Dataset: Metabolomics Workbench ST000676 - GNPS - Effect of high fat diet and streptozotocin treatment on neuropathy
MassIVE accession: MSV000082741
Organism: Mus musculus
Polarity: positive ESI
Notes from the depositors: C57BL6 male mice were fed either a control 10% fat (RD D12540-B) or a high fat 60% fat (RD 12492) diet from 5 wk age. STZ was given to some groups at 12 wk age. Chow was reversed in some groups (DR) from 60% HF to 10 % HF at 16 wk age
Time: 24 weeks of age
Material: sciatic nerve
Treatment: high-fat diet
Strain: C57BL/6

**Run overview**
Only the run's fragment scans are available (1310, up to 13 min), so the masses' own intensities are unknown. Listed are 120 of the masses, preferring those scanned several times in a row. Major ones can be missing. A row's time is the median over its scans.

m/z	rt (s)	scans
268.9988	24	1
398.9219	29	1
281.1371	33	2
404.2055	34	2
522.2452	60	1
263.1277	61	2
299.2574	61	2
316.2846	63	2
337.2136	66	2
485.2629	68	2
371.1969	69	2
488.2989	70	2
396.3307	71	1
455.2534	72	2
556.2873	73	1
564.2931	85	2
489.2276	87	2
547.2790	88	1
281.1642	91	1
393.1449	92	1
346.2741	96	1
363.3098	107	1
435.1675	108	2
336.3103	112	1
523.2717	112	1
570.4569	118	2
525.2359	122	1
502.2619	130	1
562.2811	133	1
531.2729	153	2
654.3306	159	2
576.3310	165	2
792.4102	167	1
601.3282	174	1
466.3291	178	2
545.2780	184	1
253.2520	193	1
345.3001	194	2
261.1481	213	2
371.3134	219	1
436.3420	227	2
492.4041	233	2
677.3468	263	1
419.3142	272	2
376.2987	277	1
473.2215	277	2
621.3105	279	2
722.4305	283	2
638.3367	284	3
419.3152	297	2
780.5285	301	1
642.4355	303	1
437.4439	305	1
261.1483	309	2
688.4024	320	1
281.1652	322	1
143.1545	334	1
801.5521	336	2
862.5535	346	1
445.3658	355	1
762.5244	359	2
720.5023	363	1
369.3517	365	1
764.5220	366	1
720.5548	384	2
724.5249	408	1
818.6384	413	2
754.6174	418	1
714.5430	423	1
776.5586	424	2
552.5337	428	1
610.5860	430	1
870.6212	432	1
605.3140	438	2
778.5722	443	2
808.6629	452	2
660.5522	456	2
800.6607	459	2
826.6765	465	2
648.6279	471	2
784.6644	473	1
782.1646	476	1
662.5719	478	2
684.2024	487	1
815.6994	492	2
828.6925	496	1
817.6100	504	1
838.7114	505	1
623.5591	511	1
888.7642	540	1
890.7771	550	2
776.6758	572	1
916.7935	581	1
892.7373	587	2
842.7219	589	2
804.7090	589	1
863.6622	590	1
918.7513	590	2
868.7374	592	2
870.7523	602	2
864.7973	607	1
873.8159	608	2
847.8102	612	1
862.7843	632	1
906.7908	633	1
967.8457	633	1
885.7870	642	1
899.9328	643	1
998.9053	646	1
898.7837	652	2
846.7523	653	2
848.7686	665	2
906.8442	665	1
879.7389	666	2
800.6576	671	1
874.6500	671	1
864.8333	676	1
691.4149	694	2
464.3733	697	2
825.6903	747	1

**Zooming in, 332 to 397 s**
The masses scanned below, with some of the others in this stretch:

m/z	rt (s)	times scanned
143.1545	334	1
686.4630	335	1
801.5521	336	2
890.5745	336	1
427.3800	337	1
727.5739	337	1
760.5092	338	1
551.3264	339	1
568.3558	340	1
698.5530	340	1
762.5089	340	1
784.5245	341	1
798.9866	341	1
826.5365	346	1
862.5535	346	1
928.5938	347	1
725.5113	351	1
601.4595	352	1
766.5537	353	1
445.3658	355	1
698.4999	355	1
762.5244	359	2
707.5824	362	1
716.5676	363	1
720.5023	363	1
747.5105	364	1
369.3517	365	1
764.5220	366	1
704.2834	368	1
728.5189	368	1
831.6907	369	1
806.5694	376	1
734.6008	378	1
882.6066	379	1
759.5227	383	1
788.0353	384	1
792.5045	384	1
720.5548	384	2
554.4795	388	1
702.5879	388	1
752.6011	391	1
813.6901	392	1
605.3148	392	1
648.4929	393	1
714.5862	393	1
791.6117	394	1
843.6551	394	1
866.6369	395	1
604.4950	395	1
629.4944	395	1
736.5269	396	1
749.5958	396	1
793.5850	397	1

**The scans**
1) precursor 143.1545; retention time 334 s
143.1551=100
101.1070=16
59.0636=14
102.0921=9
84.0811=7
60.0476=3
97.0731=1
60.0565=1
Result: Likely formula C8H18N2 ([M+H]+, ion C8H19N2+).

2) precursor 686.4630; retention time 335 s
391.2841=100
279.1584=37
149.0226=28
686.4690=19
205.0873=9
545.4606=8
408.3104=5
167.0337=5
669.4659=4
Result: Ion formula probably C40H64NO8+. This ion alone may not settle the call. Confidence 0.69.
Peak formulas, by exact mass:
149.0226: C8H5O3+
167.0337: C8H7O4+
205.0873: C12H13O3+
279.1584: C16H23O4+
391.2841: C24H39O4+
408.3104: C24H42NO4+
686.4690: C40H64NO8+ (precursor)

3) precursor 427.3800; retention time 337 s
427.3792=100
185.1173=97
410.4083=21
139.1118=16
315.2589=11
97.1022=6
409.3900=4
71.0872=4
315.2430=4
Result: Likely formula C26H50O4 ([M+H]+, ion C26H51O4+). Confidence 0.79. Class: Fatty Acyls. A better scan would help confirm this.
Possible structures for C26H50O4 [M+H]+ (probability):
Dioctyl sebacate, CCCCCCCCOC(=O)CCCCCCCCC(=O)OCCCCCCCC 29%
bis (2ethylhexyl) sebacate, CCCCC(CC)COC(=O)CCCCCCCCC(=O)OCC(CC)CCCC 11%
bis(2-ethylhexyl) 2-methylnonanedioate, CCCCC(CC)COC(=O)CCCCCCC(C)C(=O)OCC(CC)CCCC 5%
10-O-(2-ethylhexyl) 1-O-octyl decanedioate, CCCCCCCCOC(=O)CCCCCCCCC(=O)OCC(CC)CCCC 4%
other 51%
Peak formulas, by exact mass:
97.1022: C7H13+
139.1118: C9H15O+
185.1173: C10H17O3+
427.3792: C26H51O4+ (precursor)

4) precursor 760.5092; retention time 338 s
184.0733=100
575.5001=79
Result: Likely formula C40H74NO10P ([M+H]+, ion C40H75NO10P+). Confidence 1.00. Class: Glycerophospholipids.
Peak formulas, by exact mass:
184.0733: C5H15NO4P+
575.5001: C37H67O4+

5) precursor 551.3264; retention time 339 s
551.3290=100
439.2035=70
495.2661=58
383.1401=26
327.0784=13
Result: Tentatively bis(2,4-ditert-butylphenyl) phenyl phosphate, CC(C)(C)c1ccc(OP(=O)(Oc2ccccc2)Oc2ccc(C(C)(C)C)cc2C(C)(C)C)c(C(C)(C)C)c1 (C34H47O4P, [M+H]+). Confidence 0.55.
Possible structures for C34H47O4P [M+H]+ (probability):
bis(2,4-ditert-butylphenyl) phenyl phosphate, CC(C)(C)c1ccc(OP(=O)(Oc2ccccc2)Oc2ccc(C(C)(C)C)cc2C(C)(C)C)c(C(C)(C)C)c1 55%
other 45%
Peak formulas, by exact mass:
327.0784: C18H16O4P+
383.1401: C22H24O4P+
439.2035: C26H32O4P+
495.2661: C30H40O4P+ loss of C4H8
551.3290: C34H48O4P+ (precursor)

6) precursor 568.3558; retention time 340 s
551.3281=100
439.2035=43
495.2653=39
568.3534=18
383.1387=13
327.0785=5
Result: Comes out with scan 5, and the two masses fit one molecule, C34H47O4P, as [M+H]+ there and [M+NH4]+ here. So this ion is probably C34H51NO4P+.
Possible structures for C34H47O4P [M+NH4]+ (probability):
bis(2,4-ditert-butylphenyl) phenyl phosphate, CC(C)(C)c1ccc(OP(=O)(Oc2ccccc2)Oc2ccc(C(C)(C)C)cc2C(C)(C)C)c(C(C)(C)C)c1 22%
CC(C)(C)c1ccc(OP(=O)(Oc2ccc(C(C)(C)C)cc2)Oc2ccc(C(C)(C)C)cc2C(C)(C)C)cc1 (in silico) 12%
other 66%
Peak formulas, by exact mass:
327.0785: C18H16O4P+
383.1387: C22H24O4P+
439.2035: C26H32O4P+
495.2653: C30H40O4P+ loss of C4H11N
551.3281: C34H48O4P+ loss of NH3
568.3534: C34H51NO4P+ (precursor)

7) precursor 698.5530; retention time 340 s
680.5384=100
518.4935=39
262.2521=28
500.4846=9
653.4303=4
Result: Composition C40H76NO8+; not identified further. A better scan would help confirm this.

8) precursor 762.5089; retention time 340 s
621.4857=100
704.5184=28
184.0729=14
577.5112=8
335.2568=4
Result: Composition C43H73NO8P+; not identified further.

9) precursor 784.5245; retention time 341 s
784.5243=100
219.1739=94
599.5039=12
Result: Likely formula C48H69N3O6 ([M+H]+, ion C48H70N3O6+). Confidence 0.73.
Peak formulas, by exact mass:
219.1739: C15H23O+
784.5243: C48H70N3O6+ (precursor)

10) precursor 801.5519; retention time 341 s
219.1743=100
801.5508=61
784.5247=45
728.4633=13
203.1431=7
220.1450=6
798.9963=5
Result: Elutes with scan 9, and together they fit one molecule, C48H69N3O6, as [M+H]+ there and [M+NH4]+ here. Tentatively Irganox 3114, CC(C)(C)c1cc(Cn2c(=O)n(Cc3cc(C(C)(C)C)c(O)c(C(C)(C)C)c3)c(=O)n(Cc3cc(C(C)(C)C)c(O)c(C(C)(C)C)c3)c2=O)cc(C(C)(C)C)c1O (C48H69N3O6, [M+NH4]+). Confidence 0.66.
Possible structures for C48H69N3O6 [M+NH4]+ (probability):
Irganox 3114, CC(C)(C)c1cc(Cn2c(=O)n(Cc3cc(C(C)(C)C)c(O)c(C(C)(C)C)c3)c(=O)n(Cc3cc(C(C)(C)C)c(O)c(C(C)(C)C)c3)c2=O)cc(C(C)(C)C)c1O 66%
other 34%
Peak formulas, by exact mass:
203.1431: C14H19O+
219.1743: C15H23O+
220.1450: C12H18N3O+
728.4633: C44H62N3O6+ loss of C4H11N
784.5247: C48H70N3O6+ loss of NH3
801.5508: C48H73N4O6+ (precursor)

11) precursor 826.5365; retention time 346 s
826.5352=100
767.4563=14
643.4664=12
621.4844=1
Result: Ion formula probably C46H78NNaO8P+.

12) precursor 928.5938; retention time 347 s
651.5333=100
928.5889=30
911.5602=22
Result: A weak lead: PI 40:6, C49H83O13P, [M+NH4]+. Confidence 0.58.
Peak formulas, by exact mass:
911.5602: C49H84O13P+ loss of NH3
928.5889: C49H87NO13P+ (precursor)

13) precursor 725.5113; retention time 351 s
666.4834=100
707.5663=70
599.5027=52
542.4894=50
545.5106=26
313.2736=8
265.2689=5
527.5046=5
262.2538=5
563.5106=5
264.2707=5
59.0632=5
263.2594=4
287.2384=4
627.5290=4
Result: Likely formula C41H73O8P ([M+H]+, ion C41H74O8P+).

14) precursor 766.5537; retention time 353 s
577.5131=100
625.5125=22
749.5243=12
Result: Ion formula probably C40H81NO10P+.

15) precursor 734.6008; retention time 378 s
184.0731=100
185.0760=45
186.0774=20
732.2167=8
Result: Level 3: PC O-33:0 | C41H84NO7P | [M+H]+.
Peak formulas, by exact mass:
184.0731: C5H15NO4P+

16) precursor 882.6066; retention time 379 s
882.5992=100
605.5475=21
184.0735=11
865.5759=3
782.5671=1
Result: Precursor ion composition C45H89NO13P+; no structure assigned.
Peak formulas, by exact mass:
184.0735: C5H15NO4P+
605.5475: C39H73O4+
865.5759: C45H86O13P+ loss of NH3
882.5992: C45H89NO13P+ (precursor)

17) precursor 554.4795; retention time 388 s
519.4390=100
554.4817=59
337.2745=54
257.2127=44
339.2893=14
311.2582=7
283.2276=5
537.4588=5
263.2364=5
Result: Fragments are those of a diacylglycerol. Mass fits DG 12:0_18:2, C33H60O5, as [M+NH4]+.
Peak formulas, by exact mass:
257.2127: C15H29O3+
263.2364: C18H31O+
283.2276: C17H31O3+
311.2582: C19H35O3+
337.2745: C21H37O3+
339.2893: C21H39O3+
519.4390: C33H59O4+ loss of H2O + NH3
554.4817: C33H64NO5+ (precursor)

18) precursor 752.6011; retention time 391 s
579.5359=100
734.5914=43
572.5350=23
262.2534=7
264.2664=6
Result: Likely formula C44H81NO8 ([M+H]+, ion C44H82NO8+). Confidence 0.94. Class: Sphingolipids.
Peak formulas, by exact mass:
262.2534: C18H32N+
579.5359: C37H71O4+
734.5914: C44H80NO7+ loss of H2O

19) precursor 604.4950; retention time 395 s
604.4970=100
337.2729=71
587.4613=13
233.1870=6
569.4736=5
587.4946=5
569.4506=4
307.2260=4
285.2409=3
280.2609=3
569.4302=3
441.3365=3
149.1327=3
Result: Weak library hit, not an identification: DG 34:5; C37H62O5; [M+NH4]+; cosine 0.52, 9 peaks. No confident formula.

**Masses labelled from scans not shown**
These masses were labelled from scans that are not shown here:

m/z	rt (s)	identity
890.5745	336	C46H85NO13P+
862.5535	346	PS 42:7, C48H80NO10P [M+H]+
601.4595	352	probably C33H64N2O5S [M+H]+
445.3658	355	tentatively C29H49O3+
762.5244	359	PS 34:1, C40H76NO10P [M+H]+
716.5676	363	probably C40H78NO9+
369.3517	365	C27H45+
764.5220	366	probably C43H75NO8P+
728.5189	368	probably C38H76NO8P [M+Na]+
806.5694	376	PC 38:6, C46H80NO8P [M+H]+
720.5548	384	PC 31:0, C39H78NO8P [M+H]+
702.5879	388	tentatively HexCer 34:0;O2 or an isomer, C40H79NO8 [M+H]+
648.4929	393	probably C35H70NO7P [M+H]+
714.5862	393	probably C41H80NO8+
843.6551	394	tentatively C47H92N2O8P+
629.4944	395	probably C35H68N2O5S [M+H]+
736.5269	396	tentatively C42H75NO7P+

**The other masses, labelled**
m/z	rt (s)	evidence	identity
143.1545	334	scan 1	probably C8H18N2 [M+H]+
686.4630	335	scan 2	tentatively C40H64NO8+
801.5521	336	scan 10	tentatively Irganox 3114, C48H69N3O6 [M+NH4]+, usually a lab contaminant
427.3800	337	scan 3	probably C26H50O4 [M+H]+
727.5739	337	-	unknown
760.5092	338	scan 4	probably C40H74NO10P [M+H]+
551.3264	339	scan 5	tentatively bis(2,4-ditert-butylphenyl) phenyl phosphate, C34H47O4P [M+H]+, usually a lab contaminant
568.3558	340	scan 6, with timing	probably [M+NH4]+ of the molecule that gives 551.3264 (tentatively bis(2,4-ditert-butylphenyl) phenyl phosphate), usually a lab contaminant
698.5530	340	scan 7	probably C40H76NO8+
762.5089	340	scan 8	probably C43H73NO8P+
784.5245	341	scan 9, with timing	probably [M+H]+ of the molecule that gives 801.5521 (tentatively Irganox 3114), usually a lab contaminant
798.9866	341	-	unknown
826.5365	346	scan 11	tentatively C46H78NNaO8P+
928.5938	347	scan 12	tentatively PI 40:6, C49H83O13P [M+NH4]+
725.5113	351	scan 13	probably C41H73O8P [M+H]+
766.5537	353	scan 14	tentatively C40H81NO10P+
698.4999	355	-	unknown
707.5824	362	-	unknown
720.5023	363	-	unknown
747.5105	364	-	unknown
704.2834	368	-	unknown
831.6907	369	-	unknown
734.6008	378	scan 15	PC O-33:0, C41H84NO7P [M+H]+
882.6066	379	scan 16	C45H89NO13P+
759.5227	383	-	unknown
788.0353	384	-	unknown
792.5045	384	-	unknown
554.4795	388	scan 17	DG 12:0_18:2, C33H60O5 [M+NH4]+
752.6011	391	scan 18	probably C44H81NO8 [M+H]+
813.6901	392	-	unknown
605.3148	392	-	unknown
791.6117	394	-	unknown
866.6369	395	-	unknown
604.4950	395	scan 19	unknown
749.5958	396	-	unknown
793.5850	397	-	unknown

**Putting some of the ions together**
- At 336 s, 2 masses probably come from one molecule, tentatively Irganox 3114 (C48H69N3O6), usually a lab contaminant: 801.5521 [M+NH4]+ and 784.5245 [M+H]+.
- At 339 s, 2 masses probably come from one molecule, tentatively bis(2,4-ditert-butylphenyl) phenyl phosphate (C34H47O4P), usually a lab contaminant: 551.3264 [M+H]+ and 568.3558 [M+NH4]+.